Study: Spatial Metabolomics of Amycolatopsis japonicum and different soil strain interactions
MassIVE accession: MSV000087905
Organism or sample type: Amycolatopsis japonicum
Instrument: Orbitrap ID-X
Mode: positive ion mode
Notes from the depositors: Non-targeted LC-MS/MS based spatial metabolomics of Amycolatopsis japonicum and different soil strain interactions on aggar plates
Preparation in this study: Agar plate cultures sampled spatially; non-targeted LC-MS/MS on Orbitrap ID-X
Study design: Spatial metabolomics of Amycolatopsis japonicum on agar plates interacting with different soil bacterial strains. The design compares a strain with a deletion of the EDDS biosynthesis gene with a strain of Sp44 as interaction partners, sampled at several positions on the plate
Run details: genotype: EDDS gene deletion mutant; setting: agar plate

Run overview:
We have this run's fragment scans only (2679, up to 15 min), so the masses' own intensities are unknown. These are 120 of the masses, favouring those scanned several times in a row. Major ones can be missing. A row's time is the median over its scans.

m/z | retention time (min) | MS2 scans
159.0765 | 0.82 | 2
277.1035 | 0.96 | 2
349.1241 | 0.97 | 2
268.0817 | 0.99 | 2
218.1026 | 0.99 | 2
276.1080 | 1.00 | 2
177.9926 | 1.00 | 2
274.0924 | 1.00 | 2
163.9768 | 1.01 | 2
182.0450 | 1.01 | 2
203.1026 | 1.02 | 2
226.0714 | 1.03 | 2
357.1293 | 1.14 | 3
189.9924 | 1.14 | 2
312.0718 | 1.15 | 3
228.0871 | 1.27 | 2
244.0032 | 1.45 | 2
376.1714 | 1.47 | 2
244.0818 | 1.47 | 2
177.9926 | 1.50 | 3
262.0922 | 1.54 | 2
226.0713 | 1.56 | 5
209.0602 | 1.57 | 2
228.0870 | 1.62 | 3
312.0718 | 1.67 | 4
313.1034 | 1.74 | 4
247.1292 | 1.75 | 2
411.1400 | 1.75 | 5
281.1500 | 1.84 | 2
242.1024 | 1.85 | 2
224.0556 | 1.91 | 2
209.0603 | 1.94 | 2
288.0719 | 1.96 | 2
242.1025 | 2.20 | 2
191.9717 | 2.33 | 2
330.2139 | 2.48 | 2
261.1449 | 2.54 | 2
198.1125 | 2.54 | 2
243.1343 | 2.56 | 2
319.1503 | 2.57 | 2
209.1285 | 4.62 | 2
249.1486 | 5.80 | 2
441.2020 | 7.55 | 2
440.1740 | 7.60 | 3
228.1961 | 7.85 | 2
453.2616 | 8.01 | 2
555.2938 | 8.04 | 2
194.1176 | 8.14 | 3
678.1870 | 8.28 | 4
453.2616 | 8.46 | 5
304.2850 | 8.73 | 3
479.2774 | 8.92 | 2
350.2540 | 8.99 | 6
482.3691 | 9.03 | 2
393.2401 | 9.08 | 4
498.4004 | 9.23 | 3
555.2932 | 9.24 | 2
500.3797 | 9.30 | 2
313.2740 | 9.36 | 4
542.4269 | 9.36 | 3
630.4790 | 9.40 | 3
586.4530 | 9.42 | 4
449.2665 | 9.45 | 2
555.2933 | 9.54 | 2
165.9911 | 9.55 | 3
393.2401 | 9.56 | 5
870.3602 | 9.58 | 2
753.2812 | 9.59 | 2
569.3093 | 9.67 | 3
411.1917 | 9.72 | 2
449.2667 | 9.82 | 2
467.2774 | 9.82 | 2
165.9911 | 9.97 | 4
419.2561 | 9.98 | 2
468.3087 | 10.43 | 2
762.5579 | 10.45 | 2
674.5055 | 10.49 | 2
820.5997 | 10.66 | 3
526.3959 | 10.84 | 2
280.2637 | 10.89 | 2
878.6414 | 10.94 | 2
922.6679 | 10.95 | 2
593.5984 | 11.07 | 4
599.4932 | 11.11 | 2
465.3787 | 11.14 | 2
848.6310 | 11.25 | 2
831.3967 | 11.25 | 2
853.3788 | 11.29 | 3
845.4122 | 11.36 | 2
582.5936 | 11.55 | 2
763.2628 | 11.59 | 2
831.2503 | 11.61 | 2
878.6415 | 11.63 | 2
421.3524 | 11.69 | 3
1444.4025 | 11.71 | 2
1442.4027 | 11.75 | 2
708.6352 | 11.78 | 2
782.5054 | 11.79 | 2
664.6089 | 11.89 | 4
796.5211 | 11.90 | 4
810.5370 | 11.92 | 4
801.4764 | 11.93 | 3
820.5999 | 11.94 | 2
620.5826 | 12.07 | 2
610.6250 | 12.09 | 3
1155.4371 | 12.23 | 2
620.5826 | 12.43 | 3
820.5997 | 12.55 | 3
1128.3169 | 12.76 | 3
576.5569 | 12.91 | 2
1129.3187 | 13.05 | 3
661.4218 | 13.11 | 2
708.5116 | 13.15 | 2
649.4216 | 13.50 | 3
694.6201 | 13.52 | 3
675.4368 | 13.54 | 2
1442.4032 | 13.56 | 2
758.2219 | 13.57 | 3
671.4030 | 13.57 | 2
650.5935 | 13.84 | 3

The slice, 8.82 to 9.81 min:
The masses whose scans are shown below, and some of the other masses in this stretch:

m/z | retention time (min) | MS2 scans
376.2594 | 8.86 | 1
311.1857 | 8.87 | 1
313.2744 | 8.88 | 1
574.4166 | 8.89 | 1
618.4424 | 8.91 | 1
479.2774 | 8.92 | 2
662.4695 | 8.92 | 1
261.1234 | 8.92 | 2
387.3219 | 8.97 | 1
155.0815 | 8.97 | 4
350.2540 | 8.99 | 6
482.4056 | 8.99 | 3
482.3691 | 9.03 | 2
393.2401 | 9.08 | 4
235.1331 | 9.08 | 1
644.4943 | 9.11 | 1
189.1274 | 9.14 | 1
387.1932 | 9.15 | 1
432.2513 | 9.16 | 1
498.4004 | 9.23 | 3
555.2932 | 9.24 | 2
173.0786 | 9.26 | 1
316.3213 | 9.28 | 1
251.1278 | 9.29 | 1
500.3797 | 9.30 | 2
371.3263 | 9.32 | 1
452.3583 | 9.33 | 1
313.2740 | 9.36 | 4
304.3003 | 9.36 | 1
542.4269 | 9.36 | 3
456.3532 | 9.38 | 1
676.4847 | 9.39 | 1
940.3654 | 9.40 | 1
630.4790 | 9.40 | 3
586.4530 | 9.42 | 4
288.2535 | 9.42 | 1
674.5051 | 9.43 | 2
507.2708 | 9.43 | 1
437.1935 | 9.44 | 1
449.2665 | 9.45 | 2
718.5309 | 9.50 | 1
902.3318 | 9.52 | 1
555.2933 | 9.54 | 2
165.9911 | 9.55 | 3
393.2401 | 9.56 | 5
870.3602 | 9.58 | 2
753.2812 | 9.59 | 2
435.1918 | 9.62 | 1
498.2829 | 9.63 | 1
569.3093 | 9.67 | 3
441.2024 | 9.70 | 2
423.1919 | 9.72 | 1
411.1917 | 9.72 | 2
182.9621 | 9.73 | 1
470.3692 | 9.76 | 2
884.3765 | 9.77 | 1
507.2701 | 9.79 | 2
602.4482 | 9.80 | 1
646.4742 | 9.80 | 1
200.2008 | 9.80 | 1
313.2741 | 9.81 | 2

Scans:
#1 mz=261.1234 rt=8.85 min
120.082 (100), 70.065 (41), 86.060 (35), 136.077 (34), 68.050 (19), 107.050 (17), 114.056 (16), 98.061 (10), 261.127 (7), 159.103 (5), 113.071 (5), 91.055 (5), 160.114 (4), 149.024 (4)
Likely formula C14H16N2O3 ([M+H]+, ion C14H17N2O3+). Class: Carboxylic acids and derivatives.
Fragment ions: 120.082 C8H10N+ | 114.056 C5H8NO2+ | 113.071 C5H9N2O+ | 107.050 C7H7O+ | 98.061 C5H8NO+ | 91.055 C7H7+ | 86.060 C4H8NO+ | 70.065 C4H8N+ | 68.050 C4H6N+

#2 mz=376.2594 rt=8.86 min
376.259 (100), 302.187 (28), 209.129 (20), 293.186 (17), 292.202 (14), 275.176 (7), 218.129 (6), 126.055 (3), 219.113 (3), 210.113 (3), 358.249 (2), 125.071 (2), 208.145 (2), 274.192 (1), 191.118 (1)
[M+H]+ of C21H33N3O3, probably CC(C)(C)C(=O)Nc1cc(NC(=O)C(C)(C)C)cc(NC(=O)C(C)(C)C)c1. Class: Benzene and substituted derivatives.
Fragment ions: 376.259 precursor | 358.249 C21H32N3O2+ (H2O lost) | 302.187 C17H24N3O2+ (C4H10O lost) | 293.186 C16H25N2O3+ (C5H9N lost) | 292.202 C16H26N3O2+ from *Nc1cc(NC(=O)C(C)(C)C)cc(NC(=O)C(C)(C)C)c1 | 275.176 C16H23N2O2+ from *c1cc(NC(=O)C(C)(C)C)cc(NC(=O)C(C)(C)C)c1 | 219.113 C12H15N2O2+ | 218.129 C12H16N3O+ | 210.113 C11H16NO3+ | 209.129 C11H17N2O2+ | 208.145 C11H18N3O+ | 126.055 C6H8NO2+ | 125.071 C6H9N2O+
Chance of each structure for C21H33N3O3 [M+H]+: CC(C)(C)C(=O)Nc1cc(NC(=O)C(C)(C)C)cc(NC(=O)C(C)(C)C)c1, p=0.70 | something else, p=0.30

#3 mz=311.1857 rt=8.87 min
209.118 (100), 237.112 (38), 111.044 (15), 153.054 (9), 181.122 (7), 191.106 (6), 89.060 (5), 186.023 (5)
The ion is C17H27O5+.
Fragment ions: 237.112 C13H17O4+ (C4H10O lost) | 209.118 C12H17O3+ | 191.106 C12H15O2+ | 181.122 C11H17O2+ | 153.054 C8H9O3+ | 111.044 C6H7O2+

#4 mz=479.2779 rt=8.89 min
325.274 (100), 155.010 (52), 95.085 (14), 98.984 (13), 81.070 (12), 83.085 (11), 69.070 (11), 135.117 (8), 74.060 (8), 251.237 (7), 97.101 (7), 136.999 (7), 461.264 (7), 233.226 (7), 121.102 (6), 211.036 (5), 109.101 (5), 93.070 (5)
The ion is C23H44O8P+. Class: Glycerophospholipids.
Fragment ions: 251.237 C17H31O+ | 233.226 C17H29+ | 211.036 C6H12O6P+ | 155.010 C3H8O5P+ | 136.999 C3H6O4P+ | 135.117 C10H15+ | 121.102 C9H13+ | 109.101 C8H13+ | 98.984 H4O4P+ | 97.101 C7H13+ | 95.085 C7H11+ | 93.070 C7H9+ | 83.085 C6H11+ | 81.070 C6H9+ | 69.070 C5H9+

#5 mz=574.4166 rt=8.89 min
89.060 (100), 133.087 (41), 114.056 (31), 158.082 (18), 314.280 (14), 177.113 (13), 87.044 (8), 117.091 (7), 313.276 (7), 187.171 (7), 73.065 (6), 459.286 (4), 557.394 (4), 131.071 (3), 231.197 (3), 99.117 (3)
The ion is C27H60NO11+. Class: Organooxygen compounds. This scan alone may not settle the call.
Fragment ions: 158.082 C7H12NO3+ | 133.087 C6H13O3+ | 117.091 C6H13O2+ | 89.060 C4H9O2+ | 87.044 C4H7O2+ | 73.065 C4H9O+

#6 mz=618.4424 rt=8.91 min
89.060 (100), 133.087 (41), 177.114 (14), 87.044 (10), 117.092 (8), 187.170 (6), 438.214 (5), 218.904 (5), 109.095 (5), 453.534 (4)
Likely formula C29H60O12 ([M+NH4]+, ion C29H64NO12+). Class: Organooxygen compounds.
Fragment ions: 187.170 C11H23O2+ | 177.114 C11H15NO+• | 133.087 C6H13O3+ | 117.092 C6H13O2+ | 89.060 C4H9O2+ | 87.044 C4H7O2+
Chance of each structure for C29H60O12 [M+NH4]+: CC(CO)OCC(C)OCC(C)OCC(C)OCC(C)OCC(C)OCC(C)OCCOCCOCCOCCO (in silico), p=0.10 | something else, p=0.90

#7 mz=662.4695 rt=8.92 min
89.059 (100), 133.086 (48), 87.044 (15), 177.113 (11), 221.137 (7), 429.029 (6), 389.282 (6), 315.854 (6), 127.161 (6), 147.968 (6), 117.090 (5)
Likely formula C31H64O13 ([M+NH4]+, ion C31H68NO13+).
Fragment ions: 221.137 C10H21O5+ | 177.113 C8H17O4+ | 133.086 C6H13O3+ | 117.090 C6H13O2+ | 89.059 C4H9O2+ | 87.044 C4H7O2+
Chance of each structure for C31H64O13 [M+NH4]+: CCCCCCCOCCOCCOCCOCCOCCOCCOCCOCCOCCOCCOCCOCCO, p=0.19 | CC(CO)OCC(C)OCC(C)OCC(C)OCC(C)OCC(C)OCC(C)OCCOCCOCCOCCOCCO (in silico), p=0.07 | something else, p=0.74

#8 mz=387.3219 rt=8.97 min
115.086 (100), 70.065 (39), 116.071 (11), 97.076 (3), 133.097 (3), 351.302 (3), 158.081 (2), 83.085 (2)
Tentatively 3-hydroxyhexadecanoyl ornithine, CCCCCCCCCCCCCC(O)CC(=O)NC(CCCN)C(=O)O or a related isomer (C21H42N2O4, [M+H]+). Class: Carboxylic acids and derivatives.
Fragment ions: 116.071 C5H10NO2+ | 115.086 C5H11N2O+ | 70.065 C4H8N+

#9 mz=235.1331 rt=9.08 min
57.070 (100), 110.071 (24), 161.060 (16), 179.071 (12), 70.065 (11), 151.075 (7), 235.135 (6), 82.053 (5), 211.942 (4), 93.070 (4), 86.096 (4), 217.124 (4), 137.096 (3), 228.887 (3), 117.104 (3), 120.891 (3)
Mass differences fit C4H8 to 179.071. Low-mass fragments fit 70.065 C4H8N+, 57.070 C4H9+.

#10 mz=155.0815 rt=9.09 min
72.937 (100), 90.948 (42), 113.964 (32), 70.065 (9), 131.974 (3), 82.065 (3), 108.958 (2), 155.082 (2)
Tentative composition C7H11N2O2+. Much of the strong signal is not assigned to this ion.

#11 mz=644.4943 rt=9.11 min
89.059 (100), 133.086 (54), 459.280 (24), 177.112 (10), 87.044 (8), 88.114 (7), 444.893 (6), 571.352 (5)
Likely formula C32H66O11 ([M+NH4]+, ion C32H70NO11+). Class: Organooxygen compounds.
Fragment ions: 459.280 C20H43O11+ | 177.112 C8H17O4+ | 133.086 C6H13O3+ | 89.059 C4H9O2+ | 87.044 C4H7O2+
Chance of each structure for C32H66O11 [M+NH4]+: CCCCCCCCCCCCOCCOCCOCCOCCOCCOCCOCCOCCOCCOCCO, p=0.37 | CC(C)CC(C)CC(CC(C)C)OCCOCCOCCOCCOCCOCCOCCOCCOCCOCCO, p=0.06 | CCCCCCCCCCC(C)OCCOCCOCCOCCOCCOCCOCCOCCOCCOCCO (in silico), p=0.04 | something else, p=0.53

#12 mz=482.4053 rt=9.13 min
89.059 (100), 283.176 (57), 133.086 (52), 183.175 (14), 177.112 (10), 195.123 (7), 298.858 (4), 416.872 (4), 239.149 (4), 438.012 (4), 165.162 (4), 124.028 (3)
Likely formula C25H52O7 ([M+NH4]+, ion C25H56NO7+). Class: Organooxygen compounds.
Fragment ions: 239.149 C10H23O6+ | 195.123 C8H19O5+ | 183.175 C12H23O+
Chance of each structure for C25H52O7 [M+NH4]+: CCCCCCCCCCCCCOCCOCCOCCOCCOCCOCCO, p=0.28 | CCCCCCCCCCCC(C)OCCOCCOCCOCCOCCOCCO (in silico), p=0.06 | something else, p=0.66

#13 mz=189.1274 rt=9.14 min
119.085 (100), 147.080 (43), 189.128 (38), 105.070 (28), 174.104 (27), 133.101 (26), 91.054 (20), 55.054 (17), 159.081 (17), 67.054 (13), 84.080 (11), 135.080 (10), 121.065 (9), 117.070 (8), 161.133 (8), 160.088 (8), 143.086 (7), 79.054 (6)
The ion is best explained as C13H17O+.
Fragment ions: 189.128 precursor | 174.104 C12H14O+• | 161.133 C12H17+ (CO lost) | 159.081 C11H11O+ (C2H6 lost) | 147.080 C10H11O+ (C3H6 lost) | 143.086 C11H11+ (C2H6O lost) | 135.080 C9H11O+ (C4H6 lost) | 133.101 C10H13+ (C3H4O lost) | 121.065 C8H9O+ (C5H8 lost) | 119.085 C9H11+ (C4H6O lost) | 117.070 C9H9+ (C4H8O lost) | 105.070 C8H9+ (C5H8O lost) | 91.054 C7H7+ (C6H10O lost) | 79.054 C6H7+ | 67.054 C5H7+ | 55.054 C4H7+

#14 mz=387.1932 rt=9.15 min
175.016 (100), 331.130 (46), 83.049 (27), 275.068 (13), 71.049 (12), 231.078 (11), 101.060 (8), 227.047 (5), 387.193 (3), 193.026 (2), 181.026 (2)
Mass differences fit C4H8 to 331.130. Candidate ion formulas, none certain: C19H32O6P+ 0.58; C24H28NaO3+ 0.11. If right, neutral C19H31O6P, [M+H]+. Under C19H32O6P+: assigned ions: 331.130 C15H24O6P+, 275.068 C11H16O6P+, 231.078 C10H16O4P+, 227.047 C10H12O4P+, 175.016 C6H8O4P+, 101.060 C5H9O2+, 83.049 C5H7O+, 71.049 C4H7O+.

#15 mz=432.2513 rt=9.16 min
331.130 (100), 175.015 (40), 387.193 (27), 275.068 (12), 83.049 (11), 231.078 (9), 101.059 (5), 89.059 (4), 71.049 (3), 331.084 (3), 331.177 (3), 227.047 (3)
Mass differences fit C2H7N to 387.193. Candidate ion formulas, none certain: C21H39NO6P+ 0.56. Under C21H39NO6P+: fragments: 387.193 C19H32O6P+, 331.130 C15H24O6P+, 275.068 C11H16O6P+, 231.078 C10H16O4P+, 175.015 C6H8O4P+, 101.059 C5H9O2+, 83.049 C5H7O+.

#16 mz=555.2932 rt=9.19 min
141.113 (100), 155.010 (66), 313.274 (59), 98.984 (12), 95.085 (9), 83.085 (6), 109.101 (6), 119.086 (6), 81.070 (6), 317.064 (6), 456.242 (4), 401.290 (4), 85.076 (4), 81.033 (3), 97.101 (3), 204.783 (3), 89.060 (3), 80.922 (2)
Tentative composition C25H48O11P+.
Fragment ions: 317.064 C9H18O10P+ | 313.274 C19H37O3+ | 155.010 C3H8O5P+ | 119.086 C9H11+ | 109.101 C8H13+ | 98.984 H4O4P+ | 95.085 C7H11+ | 83.085 C6H11+ | 81.070 C6H9+

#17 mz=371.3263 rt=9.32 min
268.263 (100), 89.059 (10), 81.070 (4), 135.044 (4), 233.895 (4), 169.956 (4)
The ion is C21H43N2O3+. Class: Carboxylic acids and derivatives.
Fragment ions: 268.263 C17H34NO+ | 135.044 C8H7O2+ | 81.070 C6H9+

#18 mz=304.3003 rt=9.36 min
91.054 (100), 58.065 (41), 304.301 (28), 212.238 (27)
The ion is C21H38N+. Class: Benzene and substituted derivatives.
Fragment ions: 304.301 precursor | 212.238 C14H30N+ (C7H8 lost) | 91.054 C7H7+ | 58.065 C3H8N+

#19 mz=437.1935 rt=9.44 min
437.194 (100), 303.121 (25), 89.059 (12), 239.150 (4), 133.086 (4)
The ion is C24H30NaO6+.
Fragment ions: 437.194 precursor | 303.121 C15H20NaO5+
Chance of each structure for C24H30O6 [M+Na]+: Dimethyldibenzylidene sorbitol, Cc1ccc(C2OC3COC(c4ccc(C)c(C)c4)OC3C(C(O)CO)O2)cc1C, p=0.41 | CCc1ccc(C2OC3COC(c4ccc(CC)cc4)OC3C(C(O)CO)O2)cc1, p=0.13 | something else, p=0.46

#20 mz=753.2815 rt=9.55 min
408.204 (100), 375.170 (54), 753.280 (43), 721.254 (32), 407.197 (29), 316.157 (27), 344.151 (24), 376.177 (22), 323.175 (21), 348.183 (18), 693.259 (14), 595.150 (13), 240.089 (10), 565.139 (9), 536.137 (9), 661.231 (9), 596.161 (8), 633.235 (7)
Mass differences fit CH4O to 721.254, C2H4O2 to 693.259. Candidate ion formulas, none certain: C45H41N2O9+ 0.24.

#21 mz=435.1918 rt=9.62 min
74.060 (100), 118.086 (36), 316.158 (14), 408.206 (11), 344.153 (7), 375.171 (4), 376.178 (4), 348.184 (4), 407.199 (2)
Low-mass fragments fit 118.086 C5H12NO2+, 74.060 C3H8NO+.

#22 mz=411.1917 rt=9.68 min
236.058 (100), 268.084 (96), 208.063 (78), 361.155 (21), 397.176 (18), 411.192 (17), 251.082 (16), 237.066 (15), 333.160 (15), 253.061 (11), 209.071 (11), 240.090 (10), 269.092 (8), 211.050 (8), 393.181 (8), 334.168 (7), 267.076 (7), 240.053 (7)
Tentatively COC(=O)c1cccc2nc3c(C(O)C(CCC(C)C)C(=O)OC)cccc3nc12 or a related isomer (C23H26N2O5, [M+H]+). Class: Diazanaphthalenes.
Fragment ions: 411.192 precursor | 397.176 C22H25N2O5+ (CH2 lost) | 393.181 C23H25N2O4+ (H2O lost) | 361.155 C22H21N2O3+ | 333.160 C21H21N2O2+ (C2H6O3 lost) | 269.092 C15H13N2O3+ | 268.084 C15H12N2O3+• | 267.076 C15H11N2O3+ | 253.061 C14H9N2O3+ | 251.082 C15H11N2O2+ | 237.066 C14H9N2O2+ | 236.058 C14H8N2O2+• | 211.050 C12H7N2O2+ | 209.071 C13H9N2O+ | 208.063 C13H8N2O+•
Chance of each structure for C23H26N2O5 [M+H]+: COC(=O)c1cccc2nc3c(C(O)C(CCC(C)C)C(=O)OC)cccc3nc12, p=0.14 | CCCCCC(C(=O)OC)C(O)c1cccc2nc3c(C(=O)OC)cccc3nc12, p=0.05 | something else, p=0.81

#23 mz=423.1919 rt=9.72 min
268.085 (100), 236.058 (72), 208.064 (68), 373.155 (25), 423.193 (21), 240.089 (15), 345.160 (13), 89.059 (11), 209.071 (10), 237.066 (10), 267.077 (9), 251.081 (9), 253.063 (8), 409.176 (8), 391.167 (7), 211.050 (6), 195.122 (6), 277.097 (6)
Likely formula C24H26N2O5 ([M+H]+, ion C24H27N2O5+). Class: Diazanaphthalenes.
Fragment ions: 423.193 precursor | 409.176 C23H25N2O5+ (CH2 lost) | 373.155 C23H21N2O3+ | 345.160 C22H21N2O2+ (C2H6O3 lost) | 277.097 C17H13N2O2+ | 268.085 C15H12N2O3+• | 267.077 C15H11N2O3+ | 251.081 C15H11N2O2+ | 240.089 C14H12N2O2+• | 237.066 C14H9N2O2+ | 236.058 C14H8N2O2+• | 211.050 C12H7N2O2+ | 209.071 C13H9N2O+ | 208.064 C13H8N2O+• | 195.122 C8H19O5+

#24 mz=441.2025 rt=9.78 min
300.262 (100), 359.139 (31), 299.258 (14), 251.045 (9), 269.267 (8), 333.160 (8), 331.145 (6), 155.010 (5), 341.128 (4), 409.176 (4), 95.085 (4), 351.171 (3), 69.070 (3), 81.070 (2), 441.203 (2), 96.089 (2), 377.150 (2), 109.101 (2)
Likely formula C24H28N2O6 ([M+H]+, ion C24H29N2O6+). Much of the strong signal is not assigned to this ion.

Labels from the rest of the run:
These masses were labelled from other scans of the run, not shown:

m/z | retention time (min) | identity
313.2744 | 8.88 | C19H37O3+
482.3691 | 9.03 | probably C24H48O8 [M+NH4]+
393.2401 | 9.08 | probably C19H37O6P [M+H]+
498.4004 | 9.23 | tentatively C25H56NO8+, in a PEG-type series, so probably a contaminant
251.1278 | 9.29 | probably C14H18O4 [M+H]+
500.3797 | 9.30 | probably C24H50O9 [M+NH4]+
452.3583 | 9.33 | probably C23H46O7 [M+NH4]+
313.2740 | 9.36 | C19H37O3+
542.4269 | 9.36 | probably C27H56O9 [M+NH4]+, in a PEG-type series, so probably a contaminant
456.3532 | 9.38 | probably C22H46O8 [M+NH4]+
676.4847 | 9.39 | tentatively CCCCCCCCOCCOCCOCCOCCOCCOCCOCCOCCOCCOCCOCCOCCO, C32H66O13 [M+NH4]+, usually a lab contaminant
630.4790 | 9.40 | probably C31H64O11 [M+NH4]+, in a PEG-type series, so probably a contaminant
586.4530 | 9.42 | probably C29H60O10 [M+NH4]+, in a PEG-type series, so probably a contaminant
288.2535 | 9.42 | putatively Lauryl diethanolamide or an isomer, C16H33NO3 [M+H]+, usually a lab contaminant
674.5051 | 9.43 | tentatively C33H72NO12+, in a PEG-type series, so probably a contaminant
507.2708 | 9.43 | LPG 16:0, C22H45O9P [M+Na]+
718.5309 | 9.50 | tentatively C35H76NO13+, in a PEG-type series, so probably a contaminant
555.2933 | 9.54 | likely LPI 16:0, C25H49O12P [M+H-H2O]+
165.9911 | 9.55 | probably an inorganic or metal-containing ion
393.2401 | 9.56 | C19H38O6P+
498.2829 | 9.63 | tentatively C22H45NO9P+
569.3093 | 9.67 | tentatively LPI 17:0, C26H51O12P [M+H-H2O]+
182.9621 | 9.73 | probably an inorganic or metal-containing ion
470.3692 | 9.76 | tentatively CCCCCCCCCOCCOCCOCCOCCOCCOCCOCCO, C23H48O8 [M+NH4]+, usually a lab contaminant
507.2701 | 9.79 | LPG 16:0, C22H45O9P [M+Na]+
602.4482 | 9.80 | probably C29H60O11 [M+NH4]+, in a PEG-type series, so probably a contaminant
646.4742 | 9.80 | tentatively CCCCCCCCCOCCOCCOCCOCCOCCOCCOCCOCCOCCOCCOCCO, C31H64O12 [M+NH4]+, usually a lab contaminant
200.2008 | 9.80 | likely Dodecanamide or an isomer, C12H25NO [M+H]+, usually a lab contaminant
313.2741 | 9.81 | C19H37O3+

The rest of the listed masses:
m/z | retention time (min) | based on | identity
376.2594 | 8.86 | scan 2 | likely CC(C)(C)C(=O)Nc1cc(NC(=O)C(C)(C)C)cc(NC(=O)C(C)(C)C)c1, C21H33N3O3 [M+H]+, usually a lab contaminant
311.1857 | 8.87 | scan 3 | C17H27O5+
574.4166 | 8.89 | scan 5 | probably C27H60NO11+
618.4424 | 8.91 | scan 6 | probably C29H60O12 [M+NH4]+
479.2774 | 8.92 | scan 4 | C23H44O8P+
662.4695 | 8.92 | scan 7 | probably C31H64O13 [M+NH4]+
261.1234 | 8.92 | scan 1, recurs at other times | probably C14H16N2O3 [M+H]+ (perhaps background, or a peak's tail)
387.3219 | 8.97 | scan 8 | tentatively 3-hydroxyhexadecanoyl ornithine or an isomer, C21H42N2O4 [M+H]+
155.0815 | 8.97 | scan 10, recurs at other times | tentatively C7H11N2O2+ (the spectrum may be mixed) (perhaps background, or a peak's tail)
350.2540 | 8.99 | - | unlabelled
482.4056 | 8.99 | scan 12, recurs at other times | probably C25H52O7 [M+NH4]+ (perhaps background, or a peak's tail)
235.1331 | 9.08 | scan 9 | unlabelled
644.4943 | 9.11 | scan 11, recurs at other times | probably C32H66O11 [M+NH4]+ (perhaps background, or a peak's tail)
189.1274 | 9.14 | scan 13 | C13H17O+
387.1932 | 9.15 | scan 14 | unlabelled
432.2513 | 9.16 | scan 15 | unlabelled
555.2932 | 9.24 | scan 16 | tentatively C25H48O11P+
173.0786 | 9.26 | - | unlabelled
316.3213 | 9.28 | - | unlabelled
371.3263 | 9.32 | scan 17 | C21H43N2O3+
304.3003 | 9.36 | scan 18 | C21H38N+
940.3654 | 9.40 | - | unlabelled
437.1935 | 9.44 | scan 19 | C24H30NaO6+
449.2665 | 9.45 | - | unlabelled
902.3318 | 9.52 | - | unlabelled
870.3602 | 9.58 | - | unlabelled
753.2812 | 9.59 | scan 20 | unlabelled
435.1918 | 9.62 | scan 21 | unlabelled
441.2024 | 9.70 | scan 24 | probably C24H28N2O6 [M+H]+ (the spectrum may be mixed)
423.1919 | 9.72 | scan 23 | probably C24H26N2O5 [M+H]+
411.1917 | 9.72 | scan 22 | tentatively COC(=O)c1cccc2nc3c(C(O)C(CCC(C)C)C(=O)OC)cccc3nc12 or an isomer, C23H26N2O5 [M+H]+
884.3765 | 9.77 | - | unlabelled